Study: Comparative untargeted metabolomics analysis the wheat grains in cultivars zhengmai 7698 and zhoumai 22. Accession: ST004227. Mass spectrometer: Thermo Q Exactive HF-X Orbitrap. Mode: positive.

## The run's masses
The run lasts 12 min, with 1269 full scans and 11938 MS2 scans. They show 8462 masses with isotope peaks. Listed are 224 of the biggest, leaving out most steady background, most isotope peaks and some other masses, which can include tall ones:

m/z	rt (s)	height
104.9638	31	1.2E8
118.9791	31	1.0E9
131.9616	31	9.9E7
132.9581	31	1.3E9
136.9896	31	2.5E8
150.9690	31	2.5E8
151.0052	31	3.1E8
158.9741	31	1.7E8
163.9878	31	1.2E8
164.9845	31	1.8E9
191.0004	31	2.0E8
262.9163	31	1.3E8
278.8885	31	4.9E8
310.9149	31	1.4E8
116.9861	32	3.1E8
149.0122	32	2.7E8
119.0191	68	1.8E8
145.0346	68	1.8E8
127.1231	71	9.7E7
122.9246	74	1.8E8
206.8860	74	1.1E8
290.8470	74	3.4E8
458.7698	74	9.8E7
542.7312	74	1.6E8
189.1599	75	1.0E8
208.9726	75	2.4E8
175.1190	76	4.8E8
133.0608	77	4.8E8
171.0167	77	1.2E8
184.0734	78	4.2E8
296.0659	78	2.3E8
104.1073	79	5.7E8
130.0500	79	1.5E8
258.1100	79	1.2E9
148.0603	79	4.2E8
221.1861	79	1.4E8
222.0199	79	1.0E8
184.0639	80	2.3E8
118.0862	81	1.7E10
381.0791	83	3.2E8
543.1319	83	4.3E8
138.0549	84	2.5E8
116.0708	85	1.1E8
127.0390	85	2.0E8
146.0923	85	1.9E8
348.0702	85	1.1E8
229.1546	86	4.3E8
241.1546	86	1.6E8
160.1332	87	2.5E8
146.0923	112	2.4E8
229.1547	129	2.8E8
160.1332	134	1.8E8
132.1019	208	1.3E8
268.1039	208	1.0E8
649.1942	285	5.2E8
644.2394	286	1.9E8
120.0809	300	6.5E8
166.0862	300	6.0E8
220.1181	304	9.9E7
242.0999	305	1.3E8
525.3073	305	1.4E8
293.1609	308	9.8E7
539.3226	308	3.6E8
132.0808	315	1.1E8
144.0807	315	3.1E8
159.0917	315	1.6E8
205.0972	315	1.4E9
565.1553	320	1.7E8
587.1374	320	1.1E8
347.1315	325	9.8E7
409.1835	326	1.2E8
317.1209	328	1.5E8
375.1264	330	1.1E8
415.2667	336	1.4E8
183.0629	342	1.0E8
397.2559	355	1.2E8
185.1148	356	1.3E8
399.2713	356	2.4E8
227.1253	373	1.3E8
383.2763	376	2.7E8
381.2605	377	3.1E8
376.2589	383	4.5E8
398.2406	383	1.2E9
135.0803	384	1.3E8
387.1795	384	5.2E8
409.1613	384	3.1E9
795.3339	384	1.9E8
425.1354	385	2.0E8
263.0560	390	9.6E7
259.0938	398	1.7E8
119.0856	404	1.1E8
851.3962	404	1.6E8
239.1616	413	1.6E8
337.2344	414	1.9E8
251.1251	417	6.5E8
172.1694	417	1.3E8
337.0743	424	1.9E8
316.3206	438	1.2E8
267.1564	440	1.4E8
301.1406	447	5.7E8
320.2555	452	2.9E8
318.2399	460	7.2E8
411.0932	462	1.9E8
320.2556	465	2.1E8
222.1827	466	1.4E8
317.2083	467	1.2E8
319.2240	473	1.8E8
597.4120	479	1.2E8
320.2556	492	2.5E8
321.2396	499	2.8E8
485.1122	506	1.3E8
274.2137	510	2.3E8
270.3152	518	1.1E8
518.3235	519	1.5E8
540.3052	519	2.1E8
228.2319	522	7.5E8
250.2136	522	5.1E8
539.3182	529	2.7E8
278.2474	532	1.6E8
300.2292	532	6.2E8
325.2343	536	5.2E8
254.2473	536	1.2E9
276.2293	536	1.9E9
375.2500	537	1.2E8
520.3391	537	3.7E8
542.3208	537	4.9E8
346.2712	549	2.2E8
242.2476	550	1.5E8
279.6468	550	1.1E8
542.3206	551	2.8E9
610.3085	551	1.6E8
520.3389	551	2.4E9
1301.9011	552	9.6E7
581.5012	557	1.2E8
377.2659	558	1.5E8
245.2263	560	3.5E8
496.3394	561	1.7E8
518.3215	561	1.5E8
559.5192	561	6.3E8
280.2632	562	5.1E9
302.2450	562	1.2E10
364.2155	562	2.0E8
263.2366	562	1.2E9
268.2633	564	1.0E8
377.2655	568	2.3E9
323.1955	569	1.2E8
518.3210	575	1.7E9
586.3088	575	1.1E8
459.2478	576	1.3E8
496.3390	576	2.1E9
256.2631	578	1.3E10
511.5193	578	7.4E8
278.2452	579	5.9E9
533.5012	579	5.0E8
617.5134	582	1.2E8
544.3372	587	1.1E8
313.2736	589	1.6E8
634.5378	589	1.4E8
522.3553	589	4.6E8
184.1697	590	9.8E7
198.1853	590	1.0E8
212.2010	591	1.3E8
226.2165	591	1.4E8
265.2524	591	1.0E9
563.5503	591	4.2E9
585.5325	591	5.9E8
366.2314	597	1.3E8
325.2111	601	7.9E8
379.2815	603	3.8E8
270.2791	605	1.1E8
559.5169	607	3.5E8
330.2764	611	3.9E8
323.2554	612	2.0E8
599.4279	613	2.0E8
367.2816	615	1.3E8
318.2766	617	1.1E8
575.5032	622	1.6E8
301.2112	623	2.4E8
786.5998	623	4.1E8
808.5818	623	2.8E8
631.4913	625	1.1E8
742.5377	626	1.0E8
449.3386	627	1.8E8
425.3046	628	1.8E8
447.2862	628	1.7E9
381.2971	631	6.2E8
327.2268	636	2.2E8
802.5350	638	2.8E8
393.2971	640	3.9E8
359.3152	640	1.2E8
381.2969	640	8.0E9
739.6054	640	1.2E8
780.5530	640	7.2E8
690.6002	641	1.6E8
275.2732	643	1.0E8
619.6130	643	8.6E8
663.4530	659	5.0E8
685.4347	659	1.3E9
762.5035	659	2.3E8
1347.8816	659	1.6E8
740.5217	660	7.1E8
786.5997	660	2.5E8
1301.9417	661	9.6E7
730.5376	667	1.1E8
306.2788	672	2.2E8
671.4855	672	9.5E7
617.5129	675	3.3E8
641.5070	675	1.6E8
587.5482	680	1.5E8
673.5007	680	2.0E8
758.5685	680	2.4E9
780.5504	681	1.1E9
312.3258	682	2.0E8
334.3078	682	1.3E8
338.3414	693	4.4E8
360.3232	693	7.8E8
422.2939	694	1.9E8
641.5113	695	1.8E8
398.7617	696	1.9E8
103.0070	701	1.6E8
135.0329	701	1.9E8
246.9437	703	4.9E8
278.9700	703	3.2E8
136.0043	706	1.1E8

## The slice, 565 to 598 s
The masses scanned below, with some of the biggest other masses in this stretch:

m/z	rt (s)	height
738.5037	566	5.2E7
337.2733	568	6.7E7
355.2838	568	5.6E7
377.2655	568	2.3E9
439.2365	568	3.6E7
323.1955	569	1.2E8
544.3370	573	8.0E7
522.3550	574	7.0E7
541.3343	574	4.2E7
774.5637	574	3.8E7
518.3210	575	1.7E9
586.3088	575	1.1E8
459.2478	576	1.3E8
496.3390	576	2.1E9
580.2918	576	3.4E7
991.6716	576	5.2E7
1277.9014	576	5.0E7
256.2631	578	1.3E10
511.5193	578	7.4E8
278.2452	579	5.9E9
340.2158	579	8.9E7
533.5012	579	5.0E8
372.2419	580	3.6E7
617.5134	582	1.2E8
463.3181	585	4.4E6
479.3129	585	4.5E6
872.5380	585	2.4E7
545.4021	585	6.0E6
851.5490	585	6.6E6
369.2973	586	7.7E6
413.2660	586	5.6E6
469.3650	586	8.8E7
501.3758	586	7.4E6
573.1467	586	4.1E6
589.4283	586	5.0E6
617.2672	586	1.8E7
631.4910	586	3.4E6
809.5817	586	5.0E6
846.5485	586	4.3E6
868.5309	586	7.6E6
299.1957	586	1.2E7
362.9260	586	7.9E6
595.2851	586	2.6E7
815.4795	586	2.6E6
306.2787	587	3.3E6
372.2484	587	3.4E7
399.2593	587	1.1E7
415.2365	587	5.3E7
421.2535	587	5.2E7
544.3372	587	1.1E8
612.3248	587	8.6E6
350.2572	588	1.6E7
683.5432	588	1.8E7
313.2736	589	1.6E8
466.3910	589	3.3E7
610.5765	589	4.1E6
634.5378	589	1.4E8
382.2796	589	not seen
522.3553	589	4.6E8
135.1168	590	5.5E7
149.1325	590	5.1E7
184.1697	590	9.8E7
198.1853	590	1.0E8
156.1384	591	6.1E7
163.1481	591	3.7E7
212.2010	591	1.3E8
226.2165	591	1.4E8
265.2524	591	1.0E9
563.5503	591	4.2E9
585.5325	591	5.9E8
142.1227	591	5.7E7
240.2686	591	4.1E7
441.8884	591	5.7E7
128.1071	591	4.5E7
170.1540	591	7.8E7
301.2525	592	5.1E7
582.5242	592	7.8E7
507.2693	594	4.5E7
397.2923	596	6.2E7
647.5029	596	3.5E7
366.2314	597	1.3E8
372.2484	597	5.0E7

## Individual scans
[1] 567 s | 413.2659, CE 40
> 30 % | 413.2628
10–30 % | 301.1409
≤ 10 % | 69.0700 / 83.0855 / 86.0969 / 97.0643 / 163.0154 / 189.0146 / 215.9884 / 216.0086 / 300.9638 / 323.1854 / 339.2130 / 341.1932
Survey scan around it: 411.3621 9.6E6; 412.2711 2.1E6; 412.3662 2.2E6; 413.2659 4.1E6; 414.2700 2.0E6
Small ions: 86.0969 C5H12N+, 83.0855 C6H11+, 69.0700 C5H9+. No confident formula. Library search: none.

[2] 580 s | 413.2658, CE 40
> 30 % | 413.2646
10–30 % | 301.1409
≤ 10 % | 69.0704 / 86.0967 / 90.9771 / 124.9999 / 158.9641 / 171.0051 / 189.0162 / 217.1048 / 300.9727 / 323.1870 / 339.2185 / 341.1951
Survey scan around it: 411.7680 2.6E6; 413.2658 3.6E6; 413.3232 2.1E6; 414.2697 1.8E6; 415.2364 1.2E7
Small ions: 86.0967 C5H12N+, 69.0704 C5H9+. Often a marker: 86.0967 (leucine or isoleucine immonium); isomers are possible. No confident formula. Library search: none.

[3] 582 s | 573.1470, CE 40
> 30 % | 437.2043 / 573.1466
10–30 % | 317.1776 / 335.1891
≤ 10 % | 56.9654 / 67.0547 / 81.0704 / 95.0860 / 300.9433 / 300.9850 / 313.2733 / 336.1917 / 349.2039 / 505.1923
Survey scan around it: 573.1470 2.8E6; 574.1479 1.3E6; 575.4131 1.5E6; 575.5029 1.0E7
Small ions: 95.0860 C7H11+, 81.0704 C6H9+, 67.0547 C5H7+. No confident formula. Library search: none.

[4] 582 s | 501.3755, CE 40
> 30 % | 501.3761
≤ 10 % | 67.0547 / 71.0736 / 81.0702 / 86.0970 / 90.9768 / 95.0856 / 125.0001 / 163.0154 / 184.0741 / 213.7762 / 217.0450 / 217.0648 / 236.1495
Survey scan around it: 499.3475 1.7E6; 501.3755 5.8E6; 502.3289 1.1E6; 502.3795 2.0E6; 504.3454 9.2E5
Small ions: 95.0856 C7H11+, 86.0970 C5H12N+, 81.0702 C6H9+, 67.0547 C5H7+. No confident formula. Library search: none.

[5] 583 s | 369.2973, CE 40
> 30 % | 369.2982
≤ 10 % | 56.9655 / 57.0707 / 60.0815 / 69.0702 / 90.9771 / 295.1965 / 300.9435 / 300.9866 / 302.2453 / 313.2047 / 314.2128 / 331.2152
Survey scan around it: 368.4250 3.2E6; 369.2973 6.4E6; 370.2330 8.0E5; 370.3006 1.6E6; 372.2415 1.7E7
Small ions: 69.0702 C5H9+, 60.0815 C3H10N+, 57.0707 C4H9+. No confident formula. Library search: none.

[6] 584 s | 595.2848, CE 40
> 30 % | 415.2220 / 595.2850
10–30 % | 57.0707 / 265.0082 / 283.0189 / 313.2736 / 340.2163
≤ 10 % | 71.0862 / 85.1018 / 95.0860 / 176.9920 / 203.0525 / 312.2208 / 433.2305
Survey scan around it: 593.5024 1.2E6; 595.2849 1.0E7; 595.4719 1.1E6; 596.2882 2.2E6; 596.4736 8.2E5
Likely the lipid LPI 16:0 (C25H49O12P, [M+Na]+). (p = 0.79).
Annotated peaks: 595.2850 C25H49NaO12P+ (precursor) | 415.2220 C19H37NaO6P+ | 313.2736 C19H37O3+ | 283.0189 C6H13NaO9P+ | 265.0082 C6H11NaO8P+ | 203.0525 C6H12NaO6+ | 176.9920 C3H7NaO5P+ | 95.0860 C7H11+ | 85.1018 C6H13+ | 71.0862 C5H11+ | 57.0707 C4H9+

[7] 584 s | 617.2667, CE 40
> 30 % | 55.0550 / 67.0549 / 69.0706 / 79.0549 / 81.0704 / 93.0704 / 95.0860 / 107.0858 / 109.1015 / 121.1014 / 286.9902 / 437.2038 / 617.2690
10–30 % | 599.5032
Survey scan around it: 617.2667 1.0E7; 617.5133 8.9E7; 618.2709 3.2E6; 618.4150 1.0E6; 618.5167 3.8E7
Comes out with scan 6, and together they fit one molecule, C25H49O12P, as [M+Na]+ there and [M+2Na-H]+ here. From this scan alone: Neutral losses: C6H12O6 to 437.2038. Small ions: 121.1014 C9H13+, 109.1015 C8H13+, 107.0858 C8H11+, 95.0860 C7H11+, 93.0704 C7H9+, 81.0704 C6H9+, 79.0549 C6H7+, 69.0706 C5H9+, 67.0549 C5H7+, 55.0550 C4H7+. No confident formula. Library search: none. The spectrum may be mixed.

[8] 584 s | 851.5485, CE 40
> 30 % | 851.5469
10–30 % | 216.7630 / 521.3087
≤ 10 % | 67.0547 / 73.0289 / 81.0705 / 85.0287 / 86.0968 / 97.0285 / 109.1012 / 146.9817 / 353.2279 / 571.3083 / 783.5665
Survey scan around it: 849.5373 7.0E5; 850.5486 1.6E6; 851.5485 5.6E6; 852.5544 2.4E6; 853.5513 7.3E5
Small ions: 109.1012 C8H13+, 86.0968 C5H12N+, 85.0287 C4H5O2+, 81.0705 C6H9+, 73.0289 C3H5O2+, 67.0547 C5H7+. No confident formula. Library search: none.

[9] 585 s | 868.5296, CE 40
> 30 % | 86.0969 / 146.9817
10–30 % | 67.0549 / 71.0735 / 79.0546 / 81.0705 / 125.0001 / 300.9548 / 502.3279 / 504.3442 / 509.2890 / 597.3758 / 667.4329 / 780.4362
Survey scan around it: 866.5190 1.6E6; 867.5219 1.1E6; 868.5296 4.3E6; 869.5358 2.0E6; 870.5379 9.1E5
Tentatively the lipid PC 36:4;O4 (C44H80NO12P, [M+Na]+). (p = 0.52).
Annotated peaks: 146.9817 C2H5NaO4P+ | 86.0969 C5H12N+ | 81.0705 C6H9+ | 79.0546 C6H7+ | 67.0549 C5H7+

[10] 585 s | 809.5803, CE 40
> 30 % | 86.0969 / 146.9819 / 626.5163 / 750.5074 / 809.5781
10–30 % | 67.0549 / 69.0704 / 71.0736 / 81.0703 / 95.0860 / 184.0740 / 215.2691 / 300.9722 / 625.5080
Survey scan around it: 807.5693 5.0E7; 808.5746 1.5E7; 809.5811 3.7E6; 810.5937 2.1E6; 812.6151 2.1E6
Neutral losses: C3H9N to 750.5074. Small ions: 95.0860 C7H11+, 86.0969 C5H12N+, 81.0703 C6H9+, 69.0704 C5H9+, 67.0549 C5H7+. No confident formula. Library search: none. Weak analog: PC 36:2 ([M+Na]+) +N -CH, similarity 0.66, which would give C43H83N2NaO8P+.

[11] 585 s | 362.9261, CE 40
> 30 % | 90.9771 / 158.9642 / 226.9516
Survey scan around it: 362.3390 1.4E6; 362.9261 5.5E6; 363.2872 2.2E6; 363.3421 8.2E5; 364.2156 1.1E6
Reads as salt cluster ion. (p = 0.80)

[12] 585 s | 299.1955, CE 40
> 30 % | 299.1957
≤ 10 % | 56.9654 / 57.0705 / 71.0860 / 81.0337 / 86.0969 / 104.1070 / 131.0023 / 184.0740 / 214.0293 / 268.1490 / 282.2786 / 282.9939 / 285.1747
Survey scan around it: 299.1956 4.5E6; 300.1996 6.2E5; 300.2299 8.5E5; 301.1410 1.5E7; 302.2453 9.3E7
Small ions: 104.1070 C5H14NO+, 86.0969 C5H12N+, 81.0337 C5H5O+, 71.0860 C5H11+, 57.0705 C4H9+. Often a marker: 104.1070 (choline); isomers are possible. No confident formula. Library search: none.

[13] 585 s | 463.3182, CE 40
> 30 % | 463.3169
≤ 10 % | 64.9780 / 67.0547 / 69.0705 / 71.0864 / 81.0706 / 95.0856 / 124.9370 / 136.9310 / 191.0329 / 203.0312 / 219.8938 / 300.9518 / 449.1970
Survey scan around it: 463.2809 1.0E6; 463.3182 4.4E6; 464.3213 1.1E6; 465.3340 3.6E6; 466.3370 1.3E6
Small ions: 95.0856 C7H11+, 81.0706 C6H9+, 71.0864 C5H11+, 69.0705 C5H9+, 67.0547 C5H7+. No confident formula. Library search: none.

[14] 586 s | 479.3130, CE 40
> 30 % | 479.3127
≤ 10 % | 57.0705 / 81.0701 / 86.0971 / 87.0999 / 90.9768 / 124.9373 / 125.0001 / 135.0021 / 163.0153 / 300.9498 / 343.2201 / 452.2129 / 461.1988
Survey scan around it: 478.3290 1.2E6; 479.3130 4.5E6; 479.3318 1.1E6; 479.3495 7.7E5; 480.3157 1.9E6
Small ions: 86.0971 C5H12N+, 81.0701 C6H9+, 57.0705 C4H9+. No confident formula. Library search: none.

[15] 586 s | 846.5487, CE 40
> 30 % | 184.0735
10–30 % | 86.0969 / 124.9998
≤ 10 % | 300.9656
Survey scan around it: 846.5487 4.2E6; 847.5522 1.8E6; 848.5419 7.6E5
Appears at about the same time as scan 9, and together they fit one molecule, C44H80NO12P, as [M+Na]+ there and [M+H]+ here. Tentatively the lipid PC 36:4;O4 (C44H80NO12P, [M+H]+). (p = 0.51).
Annotated peaks: 184.0735 C5H15NO4P+ | 124.9998 C2H6O4P+ | 86.0969 C5H12N+

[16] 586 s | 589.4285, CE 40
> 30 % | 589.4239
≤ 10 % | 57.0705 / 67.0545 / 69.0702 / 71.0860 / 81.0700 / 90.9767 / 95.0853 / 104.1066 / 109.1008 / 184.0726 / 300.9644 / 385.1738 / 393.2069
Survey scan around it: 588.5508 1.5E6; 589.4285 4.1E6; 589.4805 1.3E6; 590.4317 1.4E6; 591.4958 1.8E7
Small ions: 109.1008 C8H13+, 104.1066 C5H14NO+, 95.0853 C7H11+, 81.0700 C6H9+, 71.0860 C5H11+, 69.0702 C5H9+, 67.0545 C5H7+, 57.0705 C4H9+. Often a marker: 104.1066 (choline); isomers are possible. No confident formula. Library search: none.

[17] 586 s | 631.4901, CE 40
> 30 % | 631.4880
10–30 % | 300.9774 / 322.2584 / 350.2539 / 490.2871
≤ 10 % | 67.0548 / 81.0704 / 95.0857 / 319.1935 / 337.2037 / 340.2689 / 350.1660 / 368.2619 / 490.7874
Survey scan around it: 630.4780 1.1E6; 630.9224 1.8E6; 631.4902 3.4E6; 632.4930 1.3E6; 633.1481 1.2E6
Small ions: 95.0857 C7H11+, 81.0704 C6H9+, 67.0548 C5H7+. No confident formula. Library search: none. The spectrum may be mixed.

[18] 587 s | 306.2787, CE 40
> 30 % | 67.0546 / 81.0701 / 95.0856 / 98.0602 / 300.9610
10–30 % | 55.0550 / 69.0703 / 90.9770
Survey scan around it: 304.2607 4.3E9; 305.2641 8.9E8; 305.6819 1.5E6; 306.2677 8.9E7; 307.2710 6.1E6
Composition C20H36NO+; not identified further. (p = 1.00) The spectrum may be mixed.
Structure candidates for C20H35NO [M+H]+, most likely first: 2-[(8Z,11Z)-heptadeca-8,11-dienyl]-4,5-dihydro-1,3-oxazole, CCCCCC=CCC=CCCCCCCCC1=NCCO1: 0.15 | none of these: 0.85
Annotated peaks: 98.0602 C5H8NO+ | 95.0856 C7H11+ | 81.0701 C6H9+ | 69.0703 C5H9+ | 67.0546 C5H7+ | 55.0550 C4H7+

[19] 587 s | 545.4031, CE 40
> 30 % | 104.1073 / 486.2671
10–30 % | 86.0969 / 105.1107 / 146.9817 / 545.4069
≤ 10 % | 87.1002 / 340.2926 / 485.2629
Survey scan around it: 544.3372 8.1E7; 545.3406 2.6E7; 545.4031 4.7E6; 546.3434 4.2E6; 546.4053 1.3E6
Small ions: 104.1073 C5H14NO+, 86.0969 C5H12N+. Often a marker: 104.1073 (choline), 86.0969 (leucine or isoleucine immonium); isomers are possible. No confident formula. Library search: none. The spectrum may be mixed.

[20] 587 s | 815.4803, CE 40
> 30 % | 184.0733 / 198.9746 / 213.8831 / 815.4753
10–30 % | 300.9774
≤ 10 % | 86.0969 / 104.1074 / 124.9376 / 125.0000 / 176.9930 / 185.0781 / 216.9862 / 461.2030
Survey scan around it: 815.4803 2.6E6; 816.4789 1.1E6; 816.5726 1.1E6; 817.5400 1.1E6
Small ions: 104.1074 C5H14NO+, 86.0969 C5H12N+. No confident formula. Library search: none.

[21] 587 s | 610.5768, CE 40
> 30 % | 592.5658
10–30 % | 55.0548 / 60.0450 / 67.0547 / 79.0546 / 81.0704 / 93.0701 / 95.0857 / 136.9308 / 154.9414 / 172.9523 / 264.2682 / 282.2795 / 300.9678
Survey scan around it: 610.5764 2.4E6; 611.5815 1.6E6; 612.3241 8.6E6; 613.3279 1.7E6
Best ion formula, uncertain: C38H76NO4+. (p = 0.83).
Annotated peaks: 592.5658 C38H74NO3+ loss of H2O | 282.2795 C18H36NO+ | 264.2682 C18H34N+ | 95.0857 C7H11+ | 93.0701 C7H9+ | 81.0704 C6H9+ | 79.0546 C6H7+ | 67.0547 C5H7+ | 60.0450 C2H6NO+ | 55.0548 C4H7+

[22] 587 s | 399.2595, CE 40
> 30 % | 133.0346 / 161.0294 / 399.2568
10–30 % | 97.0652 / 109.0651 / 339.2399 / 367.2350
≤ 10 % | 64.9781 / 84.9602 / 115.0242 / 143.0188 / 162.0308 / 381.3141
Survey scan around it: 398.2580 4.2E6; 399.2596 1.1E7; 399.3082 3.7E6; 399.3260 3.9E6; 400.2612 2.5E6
Best ion formula, uncertain: C19H35N4O5+. The call may need more than this one scan.

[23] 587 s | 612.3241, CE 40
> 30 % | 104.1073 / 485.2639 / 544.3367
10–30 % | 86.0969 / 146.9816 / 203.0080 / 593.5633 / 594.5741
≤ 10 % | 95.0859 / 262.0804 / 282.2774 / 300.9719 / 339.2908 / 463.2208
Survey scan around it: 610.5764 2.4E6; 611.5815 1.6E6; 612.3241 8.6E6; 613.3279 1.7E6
Small ions: 104.1073 C5H14NO+, 95.0859 C7H11+, 86.0969 C5H12N+. Often a marker: 104.1073 (choline), 86.0969 (leucine or isoleucine immonium); isomers are possible. No confident formula. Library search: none.

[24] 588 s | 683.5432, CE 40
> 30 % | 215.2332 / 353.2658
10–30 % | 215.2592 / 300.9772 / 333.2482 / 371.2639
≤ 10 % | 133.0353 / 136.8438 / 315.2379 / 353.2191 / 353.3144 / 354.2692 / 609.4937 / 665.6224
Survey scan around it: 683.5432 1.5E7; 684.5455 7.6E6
Best ion formula, uncertain: C38H76NaO8+. This scan alone may not settle the call. (p = 0.80).
Annotated peaks: 353.2658 C19H38NaO4+ | 353.2191 C16H33O8+

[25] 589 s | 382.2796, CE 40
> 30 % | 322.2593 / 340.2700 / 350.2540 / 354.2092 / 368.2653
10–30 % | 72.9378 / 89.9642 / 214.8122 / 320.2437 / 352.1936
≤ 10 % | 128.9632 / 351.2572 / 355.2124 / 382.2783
Neutral losses: CH4O to 350.2540, C2H2O to 340.2700, C2H4O2 to 322.2593. No confident formula. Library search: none.

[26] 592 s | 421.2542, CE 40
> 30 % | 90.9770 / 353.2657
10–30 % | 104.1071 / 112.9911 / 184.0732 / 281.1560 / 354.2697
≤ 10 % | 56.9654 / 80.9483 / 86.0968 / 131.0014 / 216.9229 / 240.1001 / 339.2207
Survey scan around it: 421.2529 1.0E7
Small ions: 104.1071 C5H14NO+, 86.0968 C5H12N+. No confident formula. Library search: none.

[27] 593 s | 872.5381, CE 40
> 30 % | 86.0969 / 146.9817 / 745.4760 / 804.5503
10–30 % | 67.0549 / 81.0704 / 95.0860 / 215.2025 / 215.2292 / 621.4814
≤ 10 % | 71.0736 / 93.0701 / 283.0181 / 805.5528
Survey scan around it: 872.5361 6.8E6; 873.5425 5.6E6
Small ions: 95.0860 C7H11+, 93.0701 C7H9+, 86.0969 C5H12N+, 81.0704 C6H9+, 67.0549 C5H7+. Often a marker: 86.0969 (leucine or isoleucine immonium); isomers are possible. No confident formula. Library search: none.

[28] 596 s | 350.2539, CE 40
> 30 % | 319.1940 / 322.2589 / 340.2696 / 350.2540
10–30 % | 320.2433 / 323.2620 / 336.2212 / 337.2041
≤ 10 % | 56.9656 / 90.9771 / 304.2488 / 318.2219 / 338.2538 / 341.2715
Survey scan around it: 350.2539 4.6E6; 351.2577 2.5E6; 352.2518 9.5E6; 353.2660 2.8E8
Neutral losses: CO to 322.2589, CH2O to 320.2433. No confident formula. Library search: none.

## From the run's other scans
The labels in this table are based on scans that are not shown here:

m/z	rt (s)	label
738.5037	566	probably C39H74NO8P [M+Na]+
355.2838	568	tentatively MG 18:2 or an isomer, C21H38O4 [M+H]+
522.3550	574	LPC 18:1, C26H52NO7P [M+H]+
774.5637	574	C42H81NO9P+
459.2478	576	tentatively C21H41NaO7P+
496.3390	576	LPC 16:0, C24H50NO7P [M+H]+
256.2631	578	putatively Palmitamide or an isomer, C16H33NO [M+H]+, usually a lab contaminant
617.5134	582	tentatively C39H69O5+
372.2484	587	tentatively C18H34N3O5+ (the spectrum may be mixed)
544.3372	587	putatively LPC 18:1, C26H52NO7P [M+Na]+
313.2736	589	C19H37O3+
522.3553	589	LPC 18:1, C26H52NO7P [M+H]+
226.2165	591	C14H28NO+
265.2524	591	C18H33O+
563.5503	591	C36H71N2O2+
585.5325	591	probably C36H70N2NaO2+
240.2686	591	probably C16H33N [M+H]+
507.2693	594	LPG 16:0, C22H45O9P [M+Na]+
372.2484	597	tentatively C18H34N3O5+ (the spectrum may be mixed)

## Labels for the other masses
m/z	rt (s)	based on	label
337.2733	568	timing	probably [M+H-H2O]+ of the molecule that gives 355.2838 (tentatively MG 18:2 or an isomer)
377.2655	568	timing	probably [M+Na]+ of the molecule that gives 355.2838 (tentatively MG 18:2 or an isomer)
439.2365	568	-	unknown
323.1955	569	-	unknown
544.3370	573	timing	probably [M+Na]+ of the molecule that gives 522.3550 (LPC 18:1)
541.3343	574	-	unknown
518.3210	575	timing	probably [M+Na]+ of the molecule that gives 496.3390 (LPC 16:0)
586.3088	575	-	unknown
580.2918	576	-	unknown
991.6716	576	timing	probably [2M+H]+ of the molecule that gives 496.3390 (LPC 16:0)
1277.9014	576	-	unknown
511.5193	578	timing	probably [2M+H]+ of the molecule that gives 256.2631 (putatively Palmitamide or an isomer), usually a lab contaminant
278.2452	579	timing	probably [M+Na]+ of the molecule that gives 256.2631 (putatively Palmitamide or an isomer), usually a lab contaminant
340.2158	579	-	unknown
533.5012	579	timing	probably [2M+Na]+ of the molecule that gives 256.2631 (putatively Palmitamide or an isomer), usually a lab contaminant
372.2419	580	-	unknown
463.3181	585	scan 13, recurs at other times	unknown (perhaps background, or a peak's tail)
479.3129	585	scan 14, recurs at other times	unknown (perhaps background, or a peak's tail)
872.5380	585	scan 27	unknown
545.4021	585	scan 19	unknown
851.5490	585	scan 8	unknown
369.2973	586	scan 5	unknown
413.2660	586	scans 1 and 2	unknown
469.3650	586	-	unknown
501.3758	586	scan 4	unknown
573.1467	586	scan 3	unknown
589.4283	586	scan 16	unknown
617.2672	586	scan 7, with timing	probably [M+2Na-H]+ of the molecule that gives 595.2851 (likely LPI 16:0)
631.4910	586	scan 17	unknown
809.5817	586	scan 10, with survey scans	probably an isotope peak of 806.5645
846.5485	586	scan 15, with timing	probably [M+H]+ of the molecule that gives 868.5309 (tentatively PC 36:4;O4)
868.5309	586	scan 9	tentatively PC 36:4;O4, C44H80NO12P [M+Na]+
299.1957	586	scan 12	unknown
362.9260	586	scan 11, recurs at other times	probably a salt cluster ion (perhaps background, or a peak's tail)
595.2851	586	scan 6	likely LPI 16:0, C25H49O12P [M+Na]+
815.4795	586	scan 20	unknown
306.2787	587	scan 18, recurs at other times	C20H36NO+ (the spectrum may be mixed) (perhaps background, or a peak's tail)
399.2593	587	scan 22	tentatively C19H35N4O5+
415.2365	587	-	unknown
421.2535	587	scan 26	unknown
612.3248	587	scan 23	unknown
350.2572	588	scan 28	unknown
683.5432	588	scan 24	tentatively C38H76NaO8+
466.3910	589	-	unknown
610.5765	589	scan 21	tentatively C38H76NO4+
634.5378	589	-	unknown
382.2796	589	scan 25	unknown
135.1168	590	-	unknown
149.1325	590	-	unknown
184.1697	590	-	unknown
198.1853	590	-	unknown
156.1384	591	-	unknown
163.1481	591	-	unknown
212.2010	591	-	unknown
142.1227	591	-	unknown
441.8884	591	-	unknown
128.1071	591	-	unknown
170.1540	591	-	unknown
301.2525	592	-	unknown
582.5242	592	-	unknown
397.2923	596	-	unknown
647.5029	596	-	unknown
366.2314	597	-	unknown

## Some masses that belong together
- At 568 s, 3 masses probably come from one molecule, tentatively MG 18:2 or an isomer (C21H38O4): 355.2838 [M+H]+, 377.2655 [M+Na]+ and 337.2733 [M+H-H2O]+.
- At 574 s, 2 masses probably come from one molecule, LPC 18:1 (C26H52NO7P): 522.3550 [M+H]+ and 544.3370 [M+Na]+.
- At 576 s, 3 masses probably come from one molecule, LPC 16:0 (C24H50NO7P): 496.3390 [M+H]+, 518.3210 [M+Na]+ and 991.6716 [2M+H]+.
- At 578 s, 4 masses probably come from one molecule, putatively Palmitamide or an isomer (C16H33NO), usually a lab contaminant: 256.2631 [M+H]+, 278.2452 [M+Na]+, 511.5193 [2M+H]+ and 533.5012 [2M+Na]+.
- At 586 s, 2 masses probably come from one molecule, tentatively PC 36:4;O4 (C44H80NO12P): 868.5309 [M+Na]+ and 846.5485 [M+H]+.
- At 586 s, 2 masses probably come from one molecule, likely LPI 16:0 (C25H49O12P): 595.2851 [M+Na]+ and 617.2672 [M+2Na-H]+.